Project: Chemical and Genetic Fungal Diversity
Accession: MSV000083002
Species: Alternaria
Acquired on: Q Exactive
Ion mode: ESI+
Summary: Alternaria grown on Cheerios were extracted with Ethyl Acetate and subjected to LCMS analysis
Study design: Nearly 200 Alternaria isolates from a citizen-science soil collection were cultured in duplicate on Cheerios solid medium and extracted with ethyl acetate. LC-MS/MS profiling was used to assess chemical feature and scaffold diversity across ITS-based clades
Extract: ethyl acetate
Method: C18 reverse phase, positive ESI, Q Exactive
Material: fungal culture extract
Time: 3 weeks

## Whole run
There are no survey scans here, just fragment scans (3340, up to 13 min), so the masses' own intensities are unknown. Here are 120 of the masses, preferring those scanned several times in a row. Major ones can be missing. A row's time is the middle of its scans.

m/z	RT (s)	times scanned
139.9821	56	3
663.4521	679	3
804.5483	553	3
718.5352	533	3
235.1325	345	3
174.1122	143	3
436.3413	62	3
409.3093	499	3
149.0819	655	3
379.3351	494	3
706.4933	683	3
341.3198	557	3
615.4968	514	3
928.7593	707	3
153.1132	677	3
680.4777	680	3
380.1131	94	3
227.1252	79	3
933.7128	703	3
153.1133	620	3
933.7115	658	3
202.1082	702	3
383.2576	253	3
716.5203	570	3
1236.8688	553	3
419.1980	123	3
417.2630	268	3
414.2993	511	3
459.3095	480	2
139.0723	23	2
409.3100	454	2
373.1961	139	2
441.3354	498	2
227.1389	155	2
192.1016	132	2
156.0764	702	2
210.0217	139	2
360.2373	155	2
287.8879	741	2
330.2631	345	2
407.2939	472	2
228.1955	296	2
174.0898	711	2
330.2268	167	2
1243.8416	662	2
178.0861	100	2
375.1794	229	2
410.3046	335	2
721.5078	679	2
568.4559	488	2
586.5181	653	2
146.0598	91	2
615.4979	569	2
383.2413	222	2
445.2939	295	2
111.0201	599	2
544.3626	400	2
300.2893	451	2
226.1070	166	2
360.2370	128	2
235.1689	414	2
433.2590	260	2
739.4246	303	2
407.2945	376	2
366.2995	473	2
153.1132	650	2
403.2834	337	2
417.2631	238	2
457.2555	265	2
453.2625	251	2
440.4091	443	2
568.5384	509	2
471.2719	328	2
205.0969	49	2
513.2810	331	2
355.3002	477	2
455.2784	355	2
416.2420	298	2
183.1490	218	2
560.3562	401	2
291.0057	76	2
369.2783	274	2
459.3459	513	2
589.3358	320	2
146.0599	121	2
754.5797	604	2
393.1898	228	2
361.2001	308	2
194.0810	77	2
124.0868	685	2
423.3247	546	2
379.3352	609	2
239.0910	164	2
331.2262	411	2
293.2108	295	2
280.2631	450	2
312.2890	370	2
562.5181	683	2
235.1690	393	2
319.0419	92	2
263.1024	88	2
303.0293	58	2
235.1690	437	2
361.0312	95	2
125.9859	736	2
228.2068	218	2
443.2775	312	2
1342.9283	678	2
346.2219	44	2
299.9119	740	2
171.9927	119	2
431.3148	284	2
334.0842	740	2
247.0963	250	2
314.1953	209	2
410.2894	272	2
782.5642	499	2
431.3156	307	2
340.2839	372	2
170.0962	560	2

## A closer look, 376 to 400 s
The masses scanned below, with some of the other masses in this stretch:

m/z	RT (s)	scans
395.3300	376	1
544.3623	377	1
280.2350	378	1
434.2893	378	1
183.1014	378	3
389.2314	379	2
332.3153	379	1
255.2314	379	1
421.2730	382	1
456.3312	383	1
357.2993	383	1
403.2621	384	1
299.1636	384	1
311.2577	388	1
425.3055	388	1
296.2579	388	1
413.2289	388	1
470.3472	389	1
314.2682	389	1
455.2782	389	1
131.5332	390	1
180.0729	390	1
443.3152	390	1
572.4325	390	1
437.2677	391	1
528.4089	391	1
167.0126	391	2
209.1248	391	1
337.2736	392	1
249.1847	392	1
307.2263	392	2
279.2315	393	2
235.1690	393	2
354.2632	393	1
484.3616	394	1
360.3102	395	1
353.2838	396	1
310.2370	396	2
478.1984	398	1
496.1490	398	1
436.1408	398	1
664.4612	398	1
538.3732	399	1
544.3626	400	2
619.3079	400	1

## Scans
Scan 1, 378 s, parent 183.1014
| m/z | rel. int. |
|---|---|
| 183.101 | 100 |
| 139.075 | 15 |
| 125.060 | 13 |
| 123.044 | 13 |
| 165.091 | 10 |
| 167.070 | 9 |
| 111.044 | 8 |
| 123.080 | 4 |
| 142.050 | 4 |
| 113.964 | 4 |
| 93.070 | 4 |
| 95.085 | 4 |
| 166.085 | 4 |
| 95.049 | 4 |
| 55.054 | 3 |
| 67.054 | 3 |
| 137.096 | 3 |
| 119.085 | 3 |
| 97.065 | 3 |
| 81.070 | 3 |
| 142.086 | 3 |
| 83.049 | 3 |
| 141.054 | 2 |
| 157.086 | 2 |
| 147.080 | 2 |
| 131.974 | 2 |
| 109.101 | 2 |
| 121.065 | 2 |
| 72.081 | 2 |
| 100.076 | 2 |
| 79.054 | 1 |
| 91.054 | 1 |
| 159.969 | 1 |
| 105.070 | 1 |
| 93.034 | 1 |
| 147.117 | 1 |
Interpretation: Likely formula C10H14O3 ([M+H]+, ion C10H15O3+).
Fragment ions: m/z 55.054 C4H7+; m/z 67.054 C5H7+; m/z 79.054 C6H7+; m/z 81.070 C6H9+; m/z 83.049 C5H7O+; m/z 91.054 C7H7+ loss of C3H8O3; m/z 93.034 C6H5O+ loss of C4H10O2; m/z 93.070 C7H9+ loss of C3H6O3; m/z 95.049 C6H7O+ loss of C4H8O2; m/z 95.085 C7H11+ loss of C3H4O3; m/z 97.065 C6H9O+ loss of C4H6O2; m/z 105.070 C8H9+ loss of C2H6O3; m/z 109.101 C8H13+ loss of C2H2O3; m/z 111.044 C6H7O2+ loss of C4H8O; m/z 119.085 C9H11+ loss of CH2O2 + H2O; m/z 121.065 C8H9O+ loss of C2H6O2; m/z 123.044 C7H7O2+ loss of C3H8O; m/z 123.080 C8H11O+ loss of C2H4O2; m/z 125.060 C7H9O2+ loss of C3H6O; m/z 137.096 C9H13O+ loss of CH2O2; m/z 139.075 C8H11O2+ loss of C2H4O; m/z 141.054 C7H9O3+ loss of C3H6; m/z 147.080 C10H11O+ loss of 2 H2O; m/z 157.086 C8H13O3+ loss of C2H2; m/z 165.091 C10H13O2+ loss of H2O; m/z 167.070 C9H11O3+ loss of CH4; m/z 183.101 C10H15O3+ precursor

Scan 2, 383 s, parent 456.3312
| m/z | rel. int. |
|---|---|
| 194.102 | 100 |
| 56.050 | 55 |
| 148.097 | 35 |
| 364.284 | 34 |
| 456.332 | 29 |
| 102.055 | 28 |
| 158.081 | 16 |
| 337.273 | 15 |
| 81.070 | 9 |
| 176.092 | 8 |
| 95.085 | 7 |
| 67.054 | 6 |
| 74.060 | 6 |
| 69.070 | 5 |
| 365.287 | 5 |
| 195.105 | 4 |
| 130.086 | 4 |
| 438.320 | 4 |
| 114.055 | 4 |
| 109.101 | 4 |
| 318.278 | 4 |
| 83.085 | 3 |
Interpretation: Likely formula C25H45NO6 ([M+H]+, ion C25H46NO6+).
Fragment ions: m/z 56.050 C3H6N+; m/z 67.054 C5H7+; m/z 69.070 C5H9+; m/z 74.060 C3H8NO+; m/z 81.070 C6H9+; m/z 95.085 C7H11+; m/z 102.055 C4H8NO2+; m/z 130.086 C6H12NO2+; m/z 148.097 C6H14NO3+; m/z 158.081 C7H12NO3+; m/z 176.092 C7H14NO4+; m/z 194.102 C7H16NO5+; m/z 337.273 C21H37O3+; m/z 364.284 C22H38NO3+ loss of C3H8O3; m/z 438.320 C25H44NO5+ loss of H2O; m/z 456.332 C25H46NO6+ precursor

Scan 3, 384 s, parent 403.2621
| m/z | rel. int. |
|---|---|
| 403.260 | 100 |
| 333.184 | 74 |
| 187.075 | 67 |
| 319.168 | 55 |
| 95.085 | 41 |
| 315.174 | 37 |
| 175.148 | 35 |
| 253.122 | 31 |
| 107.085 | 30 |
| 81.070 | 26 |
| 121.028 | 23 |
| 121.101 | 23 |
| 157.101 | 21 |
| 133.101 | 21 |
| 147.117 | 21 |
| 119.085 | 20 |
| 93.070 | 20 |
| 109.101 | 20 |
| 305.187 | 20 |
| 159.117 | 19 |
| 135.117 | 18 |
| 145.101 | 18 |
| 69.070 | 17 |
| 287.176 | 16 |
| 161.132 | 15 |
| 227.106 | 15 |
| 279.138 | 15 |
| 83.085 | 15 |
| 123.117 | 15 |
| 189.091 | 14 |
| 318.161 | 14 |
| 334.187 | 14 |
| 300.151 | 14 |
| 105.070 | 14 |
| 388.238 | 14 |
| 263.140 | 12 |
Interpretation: Composition C28H35O2+; not identified further. This ion alone may not settle the call.
Fragment ions: m/z 69.070 C5H9+; m/z 81.070 C6H9+; m/z 83.085 C6H11+; m/z 93.070 C7H9+; m/z 95.085 C7H11+; m/z 105.070 C8H9+; m/z 107.085 C8H11+; m/z 109.101 C8H13+; m/z 119.085 C9H11+; m/z 121.028 C7H5O2+; m/z 123.117 C9H15+; m/z 133.101 C10H13+; m/z 135.117 C10H15+; m/z 145.101 C11H13+; m/z 147.117 C11H15+; m/z 157.101 C12H13+; m/z 159.117 C12H15+; m/z 161.132 C12H17+; m/z 175.148 C13H19+; m/z 187.075 C12H11O2+; m/z 189.091 C12H13O2+; m/z 227.106 C15H15O2+; m/z 253.122 C17H17O2+; m/z 279.138 C19H19O2+; m/z 300.151 C22H20O+•; m/z 315.174 C23H23O+ loss of C5H12O; m/z 318.161 C22H22O2+•; m/z 319.168 C22H23O2+ loss of C6H12; m/z 333.184 C23H25O2+ loss of C5H10; m/z 388.238 C27H32O2+•; m/z 403.260 C28H35O2+ precursor

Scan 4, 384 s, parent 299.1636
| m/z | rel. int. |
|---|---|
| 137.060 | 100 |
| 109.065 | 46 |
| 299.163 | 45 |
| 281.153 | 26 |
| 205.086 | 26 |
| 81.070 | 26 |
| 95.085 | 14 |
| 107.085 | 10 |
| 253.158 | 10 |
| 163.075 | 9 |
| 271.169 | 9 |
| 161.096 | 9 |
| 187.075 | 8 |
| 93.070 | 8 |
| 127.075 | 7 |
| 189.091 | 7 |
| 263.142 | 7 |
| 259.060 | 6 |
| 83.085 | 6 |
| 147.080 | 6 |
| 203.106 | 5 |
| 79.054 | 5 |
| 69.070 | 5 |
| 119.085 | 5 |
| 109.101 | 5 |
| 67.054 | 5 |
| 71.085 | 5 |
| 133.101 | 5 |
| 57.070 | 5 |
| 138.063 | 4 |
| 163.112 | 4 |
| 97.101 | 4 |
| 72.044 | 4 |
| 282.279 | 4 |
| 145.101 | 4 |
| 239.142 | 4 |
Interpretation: Composition C19H23O3+; not identified further.
Fragment ions: m/z 57.070 C4H9+; m/z 67.054 C5H7+; m/z 69.070 C5H9+; m/z 71.085 C5H11+; m/z 79.054 C6H7+; m/z 81.070 C6H9+; m/z 83.085 C6H11+; m/z 93.070 C7H9+; m/z 95.085 C7H11+; m/z 97.101 C7H13+; m/z 107.085 C8H11+; m/z 109.065 C7H9O+; m/z 109.101 C8H13+; m/z 119.085 C9H11+; m/z 127.075 C7H11O2+; m/z 133.101 C10H13+; m/z 137.060 C8H9O2+; m/z 147.080 C10H11O+; m/z 161.096 C11H13O+; m/z 163.075 C10H11O2+; m/z 163.112 C11H15O+; m/z 187.075 C12H11O2+; m/z 189.091 C12H13O2+; m/z 203.106 C13H15O2+ loss of C6H8O; m/z 205.086 C12H13O3+ loss of C7H10; m/z 253.158 C18H21O+ loss of CH2O2; m/z 263.142 C19H19O+ loss of 2 H2O; m/z 271.169 C18H23O2+ loss of CO; m/z 281.153 C19H21O2+ loss of H2O; m/z 299.163 C19H23O3+ precursor

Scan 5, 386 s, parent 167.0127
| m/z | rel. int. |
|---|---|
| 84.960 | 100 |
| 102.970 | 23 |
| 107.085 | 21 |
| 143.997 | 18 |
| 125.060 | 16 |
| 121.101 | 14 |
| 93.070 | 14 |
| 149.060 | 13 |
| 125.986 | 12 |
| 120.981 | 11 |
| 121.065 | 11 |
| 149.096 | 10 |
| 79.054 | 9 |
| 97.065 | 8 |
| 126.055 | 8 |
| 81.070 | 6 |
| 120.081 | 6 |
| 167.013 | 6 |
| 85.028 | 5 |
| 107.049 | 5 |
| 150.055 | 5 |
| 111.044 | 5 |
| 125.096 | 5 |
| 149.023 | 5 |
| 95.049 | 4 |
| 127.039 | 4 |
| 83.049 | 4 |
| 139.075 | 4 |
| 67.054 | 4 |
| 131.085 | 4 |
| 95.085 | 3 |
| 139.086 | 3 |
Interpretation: Likely calcium adduct ion: CaC5H7N2O2+.

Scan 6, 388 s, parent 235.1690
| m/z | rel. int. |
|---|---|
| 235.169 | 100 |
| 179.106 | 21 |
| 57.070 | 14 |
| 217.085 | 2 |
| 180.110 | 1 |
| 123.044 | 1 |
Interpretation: Likely 3,5-Ditert-butyl-4-hydroxybenzaldehyde, CC(C)(C)c1cc(C=O)cc(C(C)(C)C)c1O (C15H22O2, [M+H]+).
Structure candidates for C15H22O2 [M+H]+, most likely first: 3,5-Ditert-butyl-4-hydroxybenzaldehyde, CC(C)(C)c1cc(C=O)cc(C(C)(C)C)c1O: 0.88; 3,5-Di-tert-butylsalicylaldehyde, CC(C)(C)c1cc(C=O)c(O)c(C(C)(C)C)c1: 0.06; none of these: 0.06
Fragment ions: m/z 57.070 C4H9+ from *C(C)(C)C; m/z 179.106 C11H15O2+ from *c1cc(C=O)cc(C(C)(C)C)c1O; m/z 235.169 C15H23O2+ precursor

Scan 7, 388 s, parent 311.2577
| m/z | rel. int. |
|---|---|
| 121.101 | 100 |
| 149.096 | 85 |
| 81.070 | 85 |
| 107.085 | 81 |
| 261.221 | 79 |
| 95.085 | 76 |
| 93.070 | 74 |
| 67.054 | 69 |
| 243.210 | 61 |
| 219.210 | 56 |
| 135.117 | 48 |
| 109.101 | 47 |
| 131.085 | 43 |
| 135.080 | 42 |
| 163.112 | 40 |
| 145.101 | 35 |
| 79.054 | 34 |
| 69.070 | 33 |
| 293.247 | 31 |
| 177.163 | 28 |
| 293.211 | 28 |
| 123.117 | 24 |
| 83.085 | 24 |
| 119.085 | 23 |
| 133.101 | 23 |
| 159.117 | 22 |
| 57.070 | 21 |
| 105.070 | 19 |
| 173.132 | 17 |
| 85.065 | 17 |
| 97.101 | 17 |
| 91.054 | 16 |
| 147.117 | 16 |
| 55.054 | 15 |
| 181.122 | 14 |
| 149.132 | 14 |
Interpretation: Composition C19H35O3+; not identified further.
Fragment ions: m/z 55.054 C4H7+; m/z 57.070 C4H9+; m/z 67.054 C5H7+; m/z 69.070 C5H9+; m/z 79.054 C6H7+; m/z 81.070 C6H9+; m/z 83.085 C6H11+; m/z 85.065 C5H9O+; m/z 91.054 C7H7+; m/z 93.070 C7H9+; m/z 95.085 C7H11+; m/z 97.101 C7H13+; m/z 105.070 C8H9+; m/z 107.085 C8H11+; m/z 109.101 C8H13+; m/z 119.085 C9H11+; m/z 123.117 C9H15+; m/z 131.085 C10H11+; m/z 133.101 C10H13+; m/z 135.080 C9H11O+; m/z 135.117 C10H15+; m/z 145.101 C11H13+; m/z 147.117 C11H15+; m/z 149.096 C10H13O+; m/z 149.132 C11H17+; m/z 159.117 C12H15+; m/z 163.112 C11H15O+; m/z 177.163 C13H21+; m/z 181.122 C11H17O2+; m/z 219.210 C16H27+ loss of C3H8O3; m/z 243.210 C18H27+; m/z 261.221 C18H29O+; m/z 293.247 C19H33O2+ loss of H2O

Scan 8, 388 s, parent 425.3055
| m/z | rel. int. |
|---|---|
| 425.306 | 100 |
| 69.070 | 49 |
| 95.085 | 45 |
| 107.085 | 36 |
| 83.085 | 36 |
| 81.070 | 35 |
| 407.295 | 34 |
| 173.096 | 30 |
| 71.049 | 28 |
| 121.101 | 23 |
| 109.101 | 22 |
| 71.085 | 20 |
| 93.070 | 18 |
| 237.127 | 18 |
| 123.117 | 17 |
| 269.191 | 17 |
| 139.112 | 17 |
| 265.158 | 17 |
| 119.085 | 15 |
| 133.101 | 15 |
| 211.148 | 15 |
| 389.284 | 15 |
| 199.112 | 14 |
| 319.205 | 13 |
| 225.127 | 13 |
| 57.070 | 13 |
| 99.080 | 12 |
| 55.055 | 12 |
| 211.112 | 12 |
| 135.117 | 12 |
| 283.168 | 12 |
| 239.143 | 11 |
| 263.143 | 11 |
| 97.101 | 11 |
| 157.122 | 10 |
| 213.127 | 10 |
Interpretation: Composition C28H41O3+; not identified further. This scan alone may not settle the call.
Fragment ions: m/z 55.055 C4H7+; m/z 57.070 C4H9+; m/z 69.070 C5H9+; m/z 71.049 C4H7O+; m/z 71.085 C5H11+; m/z 81.070 C6H9+; m/z 83.085 C6H11+; m/z 93.070 C7H9+; m/z 95.085 C7H11+; m/z 97.101 C7H13+; m/z 99.080 C6H11O+; m/z 107.085 C8H11+; m/z 109.101 C8H13+; m/z 119.085 C9H11+; m/z 123.117 C9H15+; m/z 133.101 C10H13+; m/z 135.117 C10H15+; m/z 139.112 C9H15O+; m/z 157.122 C9H17O2+; m/z 173.096 C12H13O+; m/z 199.112 C14H15O+; m/z 211.112 C15H15O+; m/z 211.148 C16H19+; m/z 213.127 C15H17O+; m/z 225.127 C16H17O+; m/z 237.127 C17H17O+; m/z 239.143 C17H19O+; m/z 265.158 C19H21O+; m/z 269.191 C19H25O+; m/z 283.168 C19H23O2+; m/z 389.284 C28H37O+ loss of 2 H2O; m/z 407.295 C28H39O2+ loss of H2O; m/z 425.306 C28H41O3+ precursor

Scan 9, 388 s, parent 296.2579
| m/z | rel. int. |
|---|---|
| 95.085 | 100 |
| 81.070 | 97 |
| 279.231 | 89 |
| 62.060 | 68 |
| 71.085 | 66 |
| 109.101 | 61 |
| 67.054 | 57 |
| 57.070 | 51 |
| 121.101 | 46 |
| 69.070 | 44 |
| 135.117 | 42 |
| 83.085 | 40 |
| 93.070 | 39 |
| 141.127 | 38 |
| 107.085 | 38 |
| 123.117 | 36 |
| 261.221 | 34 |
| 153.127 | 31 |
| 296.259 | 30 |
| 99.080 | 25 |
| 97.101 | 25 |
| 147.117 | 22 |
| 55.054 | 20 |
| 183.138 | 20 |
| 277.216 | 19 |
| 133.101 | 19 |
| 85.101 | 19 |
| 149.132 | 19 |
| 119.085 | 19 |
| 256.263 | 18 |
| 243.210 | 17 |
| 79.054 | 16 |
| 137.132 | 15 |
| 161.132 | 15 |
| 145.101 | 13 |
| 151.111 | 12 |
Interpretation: Level 3: NAE 16:2 | C18H33NO2 | [M+H]+.
Fragment ions: m/z 55.054 C4H7+; m/z 57.070 C4H9+; m/z 62.060 C2H8NO+; m/z 67.054 C5H7+; m/z 69.070 C5H9+; m/z 71.085 C5H11+; m/z 79.054 C6H7+; m/z 81.070 C6H9+; m/z 83.085 C6H11+; m/z 85.101 C6H13+; m/z 93.070 C7H9+; m/z 95.085 C7H11+; m/z 97.101 C7H13+; m/z 99.080 C6H11O+; m/z 107.085 C8H11+; m/z 109.101 C8H13+; m/z 119.085 C9H11+; m/z 123.117 C9H15+; m/z 133.101 C10H13+; m/z 135.117 C10H15+; m/z 137.132 C10H17+; m/z 141.127 C9H17O+; m/z 145.101 C11H13+; m/z 147.117 C11H15+; m/z 149.132 C11H17+; m/z 151.111 C10H15O+; m/z 153.127 C10H17O+; m/z 161.132 C12H17+; m/z 183.138 C11H19O2+; m/z 243.210 C18H27+ loss of 2 H2O + NH3; m/z 261.221 C18H29O+ loss of H2O + NH3; m/z 279.231 C18H31O2+ loss of NH3; m/z 296.259 C18H34NO2+ precursor

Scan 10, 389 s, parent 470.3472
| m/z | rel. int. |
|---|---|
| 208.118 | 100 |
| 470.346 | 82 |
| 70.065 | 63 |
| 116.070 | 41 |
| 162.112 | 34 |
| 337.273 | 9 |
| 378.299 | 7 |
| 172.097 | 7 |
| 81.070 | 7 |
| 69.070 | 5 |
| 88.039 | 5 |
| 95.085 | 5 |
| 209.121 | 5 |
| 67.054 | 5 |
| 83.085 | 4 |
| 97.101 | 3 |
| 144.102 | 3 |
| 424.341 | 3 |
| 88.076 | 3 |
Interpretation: Composition C26H48NO6+; not identified further.
Fragment ions: m/z 67.054 C5H7+; m/z 69.070 C5H9+; m/z 70.065 C4H8N+; m/z 81.070 C6H9+; m/z 83.085 C6H11+; m/z 88.039 C3H6NO2+; m/z 95.085 C7H11+; m/z 116.070 C5H10NO2+; m/z 162.112 C7H16NO3+; m/z 172.097 C8H14NO3+; m/z 208.118 C8H18NO5+; m/z 337.273 C21H37O3+; m/z 378.299 C23H40NO3+ loss of C3H8O3; m/z 470.346 C26H48NO6+ precursor

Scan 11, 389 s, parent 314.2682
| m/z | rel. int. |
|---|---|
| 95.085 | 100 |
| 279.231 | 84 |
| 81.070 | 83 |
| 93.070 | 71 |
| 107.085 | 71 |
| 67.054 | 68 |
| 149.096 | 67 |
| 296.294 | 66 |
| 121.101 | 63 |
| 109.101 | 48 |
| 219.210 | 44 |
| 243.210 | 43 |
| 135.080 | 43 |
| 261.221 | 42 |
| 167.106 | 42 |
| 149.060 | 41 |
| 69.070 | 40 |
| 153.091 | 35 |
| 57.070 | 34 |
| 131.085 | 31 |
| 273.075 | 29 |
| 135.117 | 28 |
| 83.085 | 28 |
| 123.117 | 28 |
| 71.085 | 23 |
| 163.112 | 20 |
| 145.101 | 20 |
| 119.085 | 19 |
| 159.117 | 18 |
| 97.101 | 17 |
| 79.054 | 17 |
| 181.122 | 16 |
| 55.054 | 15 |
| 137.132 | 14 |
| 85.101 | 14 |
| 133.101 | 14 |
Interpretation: Likely formula C18H32O3 ([M+NH4]+, ion C18H36NO3+).
Fragment ions: m/z 55.054 C4H7+; m/z 57.070 C4H9+; m/z 67.054 C5H7+; m/z 69.070 C5H9+; m/z 71.085 C5H11+; m/z 79.054 C6H7+; m/z 81.070 C6H9+; m/z 83.085 C6H11+; m/z 85.101 C6H13+; m/z 93.070 C7H9+; m/z 95.085 C7H11+; m/z 97.101 C7H13+; m/z 107.085 C8H11+; m/z 109.101 C8H13+; m/z 119.085 C9H11+; m/z 123.117 C9H15+; m/z 131.085 C10H11+; m/z 133.101 C10H13+; m/z 135.080 C9H11O+; m/z 135.117 C10H15+; m/z 137.132 C10H17+; m/z 145.101 C11H13+; m/z 149.096 C10H13O+; m/z 153.091 C9H13O2+; m/z 159.117 C12H15+; m/z 163.112 C11H15O+; m/z 167.106 C10H15O2+; m/z 219.210 C16H27+; m/z 243.210 C18H27+; m/z 261.221 C18H29O+ loss of 2 H2O + NH3; m/z 279.231 C18H31O2+ loss of H2O + NH3

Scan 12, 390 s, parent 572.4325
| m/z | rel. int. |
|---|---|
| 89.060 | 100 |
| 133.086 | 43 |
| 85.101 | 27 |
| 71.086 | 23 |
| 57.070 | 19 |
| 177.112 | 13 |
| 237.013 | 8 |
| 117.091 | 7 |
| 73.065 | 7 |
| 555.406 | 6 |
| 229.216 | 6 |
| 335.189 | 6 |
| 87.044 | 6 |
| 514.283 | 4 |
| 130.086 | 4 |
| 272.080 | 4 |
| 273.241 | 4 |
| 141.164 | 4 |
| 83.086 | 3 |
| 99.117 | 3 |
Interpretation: Fragments with one fitting formula: 133.086 C6H13O3+, 117.091 C6H13O2+, 89.060 C4H9O2+, 87.044 C4H7O2+, 85.101 C6H13+, 73.065 C4H9O+, 71.086 C5H11+, 57.070 C4H9+. Often a marker: 133.086 (polyethylene glycol unit), 89.060 (polyethylene glycol unit); isomers are possible. No formula scored well. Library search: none.

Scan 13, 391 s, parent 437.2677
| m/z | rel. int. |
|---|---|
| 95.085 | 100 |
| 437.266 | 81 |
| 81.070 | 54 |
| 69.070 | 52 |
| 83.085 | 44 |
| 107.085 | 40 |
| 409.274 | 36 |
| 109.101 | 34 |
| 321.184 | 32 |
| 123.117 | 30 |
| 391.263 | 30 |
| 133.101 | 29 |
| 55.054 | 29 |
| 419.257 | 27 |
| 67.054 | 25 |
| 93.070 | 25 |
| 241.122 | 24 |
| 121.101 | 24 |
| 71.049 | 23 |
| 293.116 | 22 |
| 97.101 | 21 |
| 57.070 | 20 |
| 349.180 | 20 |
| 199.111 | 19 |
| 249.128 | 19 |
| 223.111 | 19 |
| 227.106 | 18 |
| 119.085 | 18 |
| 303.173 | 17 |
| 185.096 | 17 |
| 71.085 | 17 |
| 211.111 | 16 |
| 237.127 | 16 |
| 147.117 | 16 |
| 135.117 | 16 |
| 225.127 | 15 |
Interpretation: Composition C28H37O4+; not identified further.
Fragment ions: m/z 55.054 C4H7+; m/z 57.070 C4H9+; m/z 67.054 C5H7+; m/z 69.070 C5H9+; m/z 71.049 C4H7O+; m/z 71.085 C5H11+; m/z 81.070 C6H9+; m/z 83.085 C6H11+; m/z 93.070 C7H9+; m/z 95.085 C7H11+; m/z 97.101 C7H13+; m/z 107.085 C8H11+; m/z 109.101 C8H13+; m/z 119.085 C9H11+; m/z 123.117 C9H15+; m/z 133.101 C10H13+; m/z 135.117 C10H15+; m/z 147.117 C11H15+; m/z 185.096 C13H13O+; m/z 199.111 C14H15O+; m/z 211.111 C15H15O+; m/z 223.111 C16H15O+; m/z 225.127 C16H17O+; m/z 227.106 C15H15O2+; m/z 237.127 C17H17O+; m/z 241.122 C16H17O2+; m/z 249.128 C18H17O+; m/z 293.116 C19H17O3+; m/z 303.173 C22H23O+; m/z 321.184 C22H25O2+; m/z 349.180 C23H25O3+ loss of C5H12O; m/z 391.263 C27H35O2+ loss of CH2O2; m/z 409.274 C27H37O3+ loss of CO; m/z 419.257 C28H35O3+ loss of H2O; m/z 437.266 C28H37O4+ precursor

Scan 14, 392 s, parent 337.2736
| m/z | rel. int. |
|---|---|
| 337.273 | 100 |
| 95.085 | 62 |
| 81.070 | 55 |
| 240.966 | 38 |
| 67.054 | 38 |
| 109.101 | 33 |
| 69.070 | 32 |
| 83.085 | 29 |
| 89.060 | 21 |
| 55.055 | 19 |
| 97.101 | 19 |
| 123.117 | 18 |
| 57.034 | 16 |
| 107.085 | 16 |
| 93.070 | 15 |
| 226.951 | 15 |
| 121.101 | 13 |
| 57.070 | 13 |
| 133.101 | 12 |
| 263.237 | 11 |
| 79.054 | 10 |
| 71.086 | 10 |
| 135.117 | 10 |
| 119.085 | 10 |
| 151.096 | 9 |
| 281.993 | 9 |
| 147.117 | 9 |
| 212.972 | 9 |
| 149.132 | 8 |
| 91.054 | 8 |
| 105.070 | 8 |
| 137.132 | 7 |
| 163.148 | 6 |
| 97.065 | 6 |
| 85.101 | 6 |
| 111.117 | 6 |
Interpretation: Composition C21H37O3+; not identified further.
Fragment ions: m/z 55.055 C4H7+; m/z 57.034 C3H5O+; m/z 57.070 C4H9+; m/z 67.054 C5H7+; m/z 69.070 C5H9+; m/z 71.086 C5H11+; m/z 79.054 C6H7+; m/z 81.070 C6H9+; m/z 83.085 C6H11+; m/z 85.101 C6H13+; m/z 91.054 C7H7+; m/z 93.070 C7H9+; m/z 95.085 C7H11+; m/z 97.065 C6H9O+; m/z 97.101 C7H13+; m/z 105.070 C8H9+; m/z 107.085 C8H11+; m/z 109.101 C8H13+; m/z 111.117 C8H15+; m/z 119.085 C9H11+; m/z 123.117 C9H15+; m/z 133.101 C10H13+; m/z 135.117 C10H15+; m/z 137.132 C10H17+; m/z 147.117 C11H15+; m/z 149.132 C11H17+; m/z 163.148 C12H19+; m/z 263.237 C18H31O+ loss of C3H6O2; m/z 337.273 C21H37O3+ precursor

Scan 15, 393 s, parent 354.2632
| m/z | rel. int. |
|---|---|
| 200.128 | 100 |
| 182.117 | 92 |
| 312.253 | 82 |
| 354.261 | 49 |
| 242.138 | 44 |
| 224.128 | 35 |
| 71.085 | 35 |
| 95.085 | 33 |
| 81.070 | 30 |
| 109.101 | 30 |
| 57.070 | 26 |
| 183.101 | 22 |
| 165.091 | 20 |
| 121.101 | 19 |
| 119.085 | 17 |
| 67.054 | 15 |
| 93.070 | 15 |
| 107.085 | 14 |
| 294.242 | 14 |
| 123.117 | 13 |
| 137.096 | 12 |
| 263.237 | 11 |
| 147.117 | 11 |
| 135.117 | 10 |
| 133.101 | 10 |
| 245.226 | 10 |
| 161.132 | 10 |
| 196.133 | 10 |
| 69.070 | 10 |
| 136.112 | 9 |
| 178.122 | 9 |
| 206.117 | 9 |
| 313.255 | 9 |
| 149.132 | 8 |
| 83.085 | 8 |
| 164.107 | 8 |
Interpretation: Composition C20H36NO4+; not identified further.
Fragment ions: m/z 57.070 C4H9+; m/z 67.054 C5H7+; m/z 69.070 C5H9+; m/z 71.085 C5H11+; m/z 81.070 C6H9+; m/z 83.085 C6H11+; m/z 93.070 C7H9+; m/z 95.085 C7H11+; m/z 107.085 C8H11+; m/z 109.101 C8H13+; m/z 119.085 C9H11+; m/z 123.117 C9H15+; m/z 133.101 C10H13+; m/z 135.117 C10H15+; m/z 136.112 C9H14N+; m/z 137.096 C9H13O+; m/z 147.117 C11H15+; m/z 149.132 C11H17+; m/z 161.132 C12H17+; m/z 164.107 C10H14NO+; m/z 165.091 C10H13O2+; m/z 178.122 C11H16NO+; m/z 182.117 C10H16NO2+; m/z 183.101 C10H15O3+; m/z 196.133 C11H18NO2+; m/z 200.128 C10H18NO3+; m/z 224.128 C12H18NO3+; m/z 242.138 C12H20NO4+; m/z 245.226 C18H29+; m/z 263.237 C18H31O+ loss of C2H5NO3; m/z 294.242 C18H32NO2+ loss of C2H4O2; m/z 312.253 C18H34NO3+ loss of C2H2O; m/z 354.261 C20H36NO4+ precursor

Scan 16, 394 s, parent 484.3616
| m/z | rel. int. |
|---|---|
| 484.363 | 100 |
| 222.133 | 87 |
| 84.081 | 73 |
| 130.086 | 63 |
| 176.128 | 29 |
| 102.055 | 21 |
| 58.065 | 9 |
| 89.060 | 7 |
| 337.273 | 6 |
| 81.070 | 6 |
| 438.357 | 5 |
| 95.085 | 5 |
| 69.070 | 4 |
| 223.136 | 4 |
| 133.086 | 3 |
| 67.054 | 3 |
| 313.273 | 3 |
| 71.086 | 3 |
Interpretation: Likely formula C27H49NO6 ([M+H]+, ion C27H50NO6+).
Fragment ions: m/z 58.065 C3H8N+; m/z 69.070 C5H9+; m/z 81.070 C6H9+; m/z 84.081 C5H10N+; m/z 95.085 C7H11+; m/z 102.055 C4H8NO2+; m/z 130.086 C6H12NO2+; m/z 176.128 C8H18NO3+; m/z 222.133 C9H20NO5+; m/z 337.273 C21H37O3+; m/z 438.357 C26H48NO4+ loss of CH2O2; m/z 484.363 C27H50NO6+ precursor

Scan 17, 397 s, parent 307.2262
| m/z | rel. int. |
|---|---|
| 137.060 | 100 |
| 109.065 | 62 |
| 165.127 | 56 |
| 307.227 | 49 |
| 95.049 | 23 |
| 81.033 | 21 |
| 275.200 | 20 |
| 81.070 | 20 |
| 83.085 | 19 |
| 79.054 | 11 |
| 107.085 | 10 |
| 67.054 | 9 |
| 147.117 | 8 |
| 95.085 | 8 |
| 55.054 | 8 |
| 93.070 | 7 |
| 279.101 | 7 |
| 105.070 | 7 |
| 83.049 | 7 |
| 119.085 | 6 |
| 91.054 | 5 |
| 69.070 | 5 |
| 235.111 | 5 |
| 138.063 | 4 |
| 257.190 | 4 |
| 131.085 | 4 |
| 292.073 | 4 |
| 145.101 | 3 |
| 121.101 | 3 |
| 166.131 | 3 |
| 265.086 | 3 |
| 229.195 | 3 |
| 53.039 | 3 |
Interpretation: Composition C19H31O3+; not identified further.
Fragment ions: m/z 55.054 C4H7+; m/z 67.054 C5H7+; m/z 69.070 C5H9+; m/z 79.054 C6H7+; m/z 81.033 C5H5O+; m/z 81.070 C6H9+; m/z 83.049 C5H7O+; m/z 83.085 C6H11+; m/z 91.054 C7H7+; m/z 93.070 C7H9+; m/z 95.049 C6H7O+; m/z 95.085 C7H11+; m/z 105.070 C8H9+; m/z 107.085 C8H11+; m/z 109.065 C7H9O+; m/z 119.085 C9H11+; m/z 137.060 C8H9O2+; m/z 147.117 C11H15+; m/z 165.127 C11H17O+; m/z 275.200 C18H27O2+ loss of CH4O; m/z 307.227 C19H31O3+ precursor

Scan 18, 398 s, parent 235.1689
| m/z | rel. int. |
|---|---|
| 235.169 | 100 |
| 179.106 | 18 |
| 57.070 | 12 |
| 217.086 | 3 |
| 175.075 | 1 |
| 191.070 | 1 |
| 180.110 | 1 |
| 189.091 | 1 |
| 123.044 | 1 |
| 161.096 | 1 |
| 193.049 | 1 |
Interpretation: Likely 3,5-Ditert-butyl-4-hydroxybenzaldehyde, CC(C)(C)c1cc(C=O)cc(C(C)(C)C)c1O (C15H22O2, [M+H]+).
Structure candidates for C15H22O2 [M+H]+, most likely first: 3,5-Ditert-butyl-4-hydroxybenzaldehyde, CC(C)(C)c1cc(C=O)cc(C(C)(C)C)c1O: 0.87; 3,5-Di-tert-butylsalicylaldehyde, CC(C)(C)c1cc(C=O)c(O)c(C(C)(C)C)c1: 0.06; none of these: 0.07
Fragment ions: m/z 57.070 C4H9+ from *C(C)(C)C; m/z 179.106 C11H15O2+ from *c1cc(C=O)cc(C(C)(C)C)c1O; m/z 235.169 C15H23O2+ precursor

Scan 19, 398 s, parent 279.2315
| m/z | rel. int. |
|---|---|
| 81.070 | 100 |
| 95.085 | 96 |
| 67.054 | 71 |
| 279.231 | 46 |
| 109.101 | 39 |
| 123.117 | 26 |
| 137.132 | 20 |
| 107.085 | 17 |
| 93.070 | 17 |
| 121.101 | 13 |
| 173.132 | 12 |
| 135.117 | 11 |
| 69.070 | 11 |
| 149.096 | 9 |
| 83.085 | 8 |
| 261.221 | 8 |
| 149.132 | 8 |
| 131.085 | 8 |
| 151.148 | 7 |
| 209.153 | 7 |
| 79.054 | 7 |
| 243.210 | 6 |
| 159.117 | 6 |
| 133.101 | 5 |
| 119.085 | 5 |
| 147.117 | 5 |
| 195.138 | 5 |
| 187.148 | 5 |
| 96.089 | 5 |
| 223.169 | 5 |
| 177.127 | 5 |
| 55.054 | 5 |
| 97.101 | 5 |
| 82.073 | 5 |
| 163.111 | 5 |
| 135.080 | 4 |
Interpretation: Composition C18H31O2+; not identified further. Likely class: Fatty Acyls.
Fragment ions: m/z 55.054 C4H7+; m/z 67.054 C5H7+; m/z 69.070 C5H9+; m/z 79.054 C6H7+; m/z 81.070 C6H9+; m/z 83.085 C6H11+; m/z 93.070 C7H9+; m/z 95.085 C7H11+; m/z 97.101 C7H13+; m/z 107.085 C8H11+; m/z 109.101 C8H13+; m/z 119.085 C9H11+; m/z 123.117 C9H15+; m/z 131.085 C10H11+; m/z 133.101 C10H13+; m/z 135.080 C9H11O+; m/z 135.117 C10H15+; m/z 137.132 C10H17+; m/z 147.117 C11H15+; m/z 149.096 C10H13O+; m/z 149.132 C11H17+; m/z 151.148 C11H19+; m/z 163.111 C11H15O+; m/z 177.127 C12H17O+; m/z 195.138 C12H19O2+ loss of C6H12; m/z 209.153 C13H21O2+ loss of C5H10; m/z 223.169 C14H23O2+ loss of C4H8; m/z 243.210 C18H27+ loss of 2 H2O; m/z 261.221 C18H29O+ loss of H2O; m/z 279.231 C18H31O2+ precursor

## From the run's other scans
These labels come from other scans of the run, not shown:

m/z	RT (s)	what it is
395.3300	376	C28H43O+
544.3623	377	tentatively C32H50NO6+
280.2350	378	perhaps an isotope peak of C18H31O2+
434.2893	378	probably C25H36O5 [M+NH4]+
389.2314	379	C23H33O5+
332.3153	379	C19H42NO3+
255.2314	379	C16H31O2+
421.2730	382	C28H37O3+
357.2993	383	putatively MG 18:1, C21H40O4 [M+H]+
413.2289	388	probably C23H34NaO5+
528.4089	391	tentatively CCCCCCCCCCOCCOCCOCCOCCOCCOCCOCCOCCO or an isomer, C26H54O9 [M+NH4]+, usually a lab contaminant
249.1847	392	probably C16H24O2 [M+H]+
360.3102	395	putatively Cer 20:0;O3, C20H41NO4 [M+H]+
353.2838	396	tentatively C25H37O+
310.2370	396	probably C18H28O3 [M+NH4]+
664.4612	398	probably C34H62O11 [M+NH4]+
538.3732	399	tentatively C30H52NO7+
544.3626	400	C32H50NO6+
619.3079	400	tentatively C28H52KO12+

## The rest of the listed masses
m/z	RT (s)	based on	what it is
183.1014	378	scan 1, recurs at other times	probably C10H14O3 [M+H]+ (perhaps background, or a peak's tail)
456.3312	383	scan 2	probably C25H45NO6 [M+H]+
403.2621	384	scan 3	probably C28H35O2+
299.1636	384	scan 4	C19H23O3+
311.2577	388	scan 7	C19H35O3+
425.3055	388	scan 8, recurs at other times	probably C28H41O3+ (perhaps background, or a peak's tail)
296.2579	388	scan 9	NAE 16:2, C18H33NO2 [M+H]+
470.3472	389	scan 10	C26H48NO6+
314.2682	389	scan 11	probably C18H32O3 [M+NH4]+
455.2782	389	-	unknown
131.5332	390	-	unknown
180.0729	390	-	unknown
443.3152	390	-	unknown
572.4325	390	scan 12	unknown
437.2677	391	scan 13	C28H37O4+
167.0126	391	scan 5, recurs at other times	probably a calcium adduct ion (perhaps background, or a peak's tail)
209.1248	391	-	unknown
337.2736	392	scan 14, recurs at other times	C21H37O3+ (perhaps background, or a peak's tail)
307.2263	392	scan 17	C19H31O3+
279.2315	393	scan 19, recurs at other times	C18H31O2+ (perhaps background, or a peak's tail)
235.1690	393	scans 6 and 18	likely 3,5-Ditert-butyl-4-hydroxybenzaldehyde, C15H22O2 [M+H]+, usually a lab contaminant
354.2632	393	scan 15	C20H36NO4+
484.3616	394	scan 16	probably C27H49NO6 [M+H]+
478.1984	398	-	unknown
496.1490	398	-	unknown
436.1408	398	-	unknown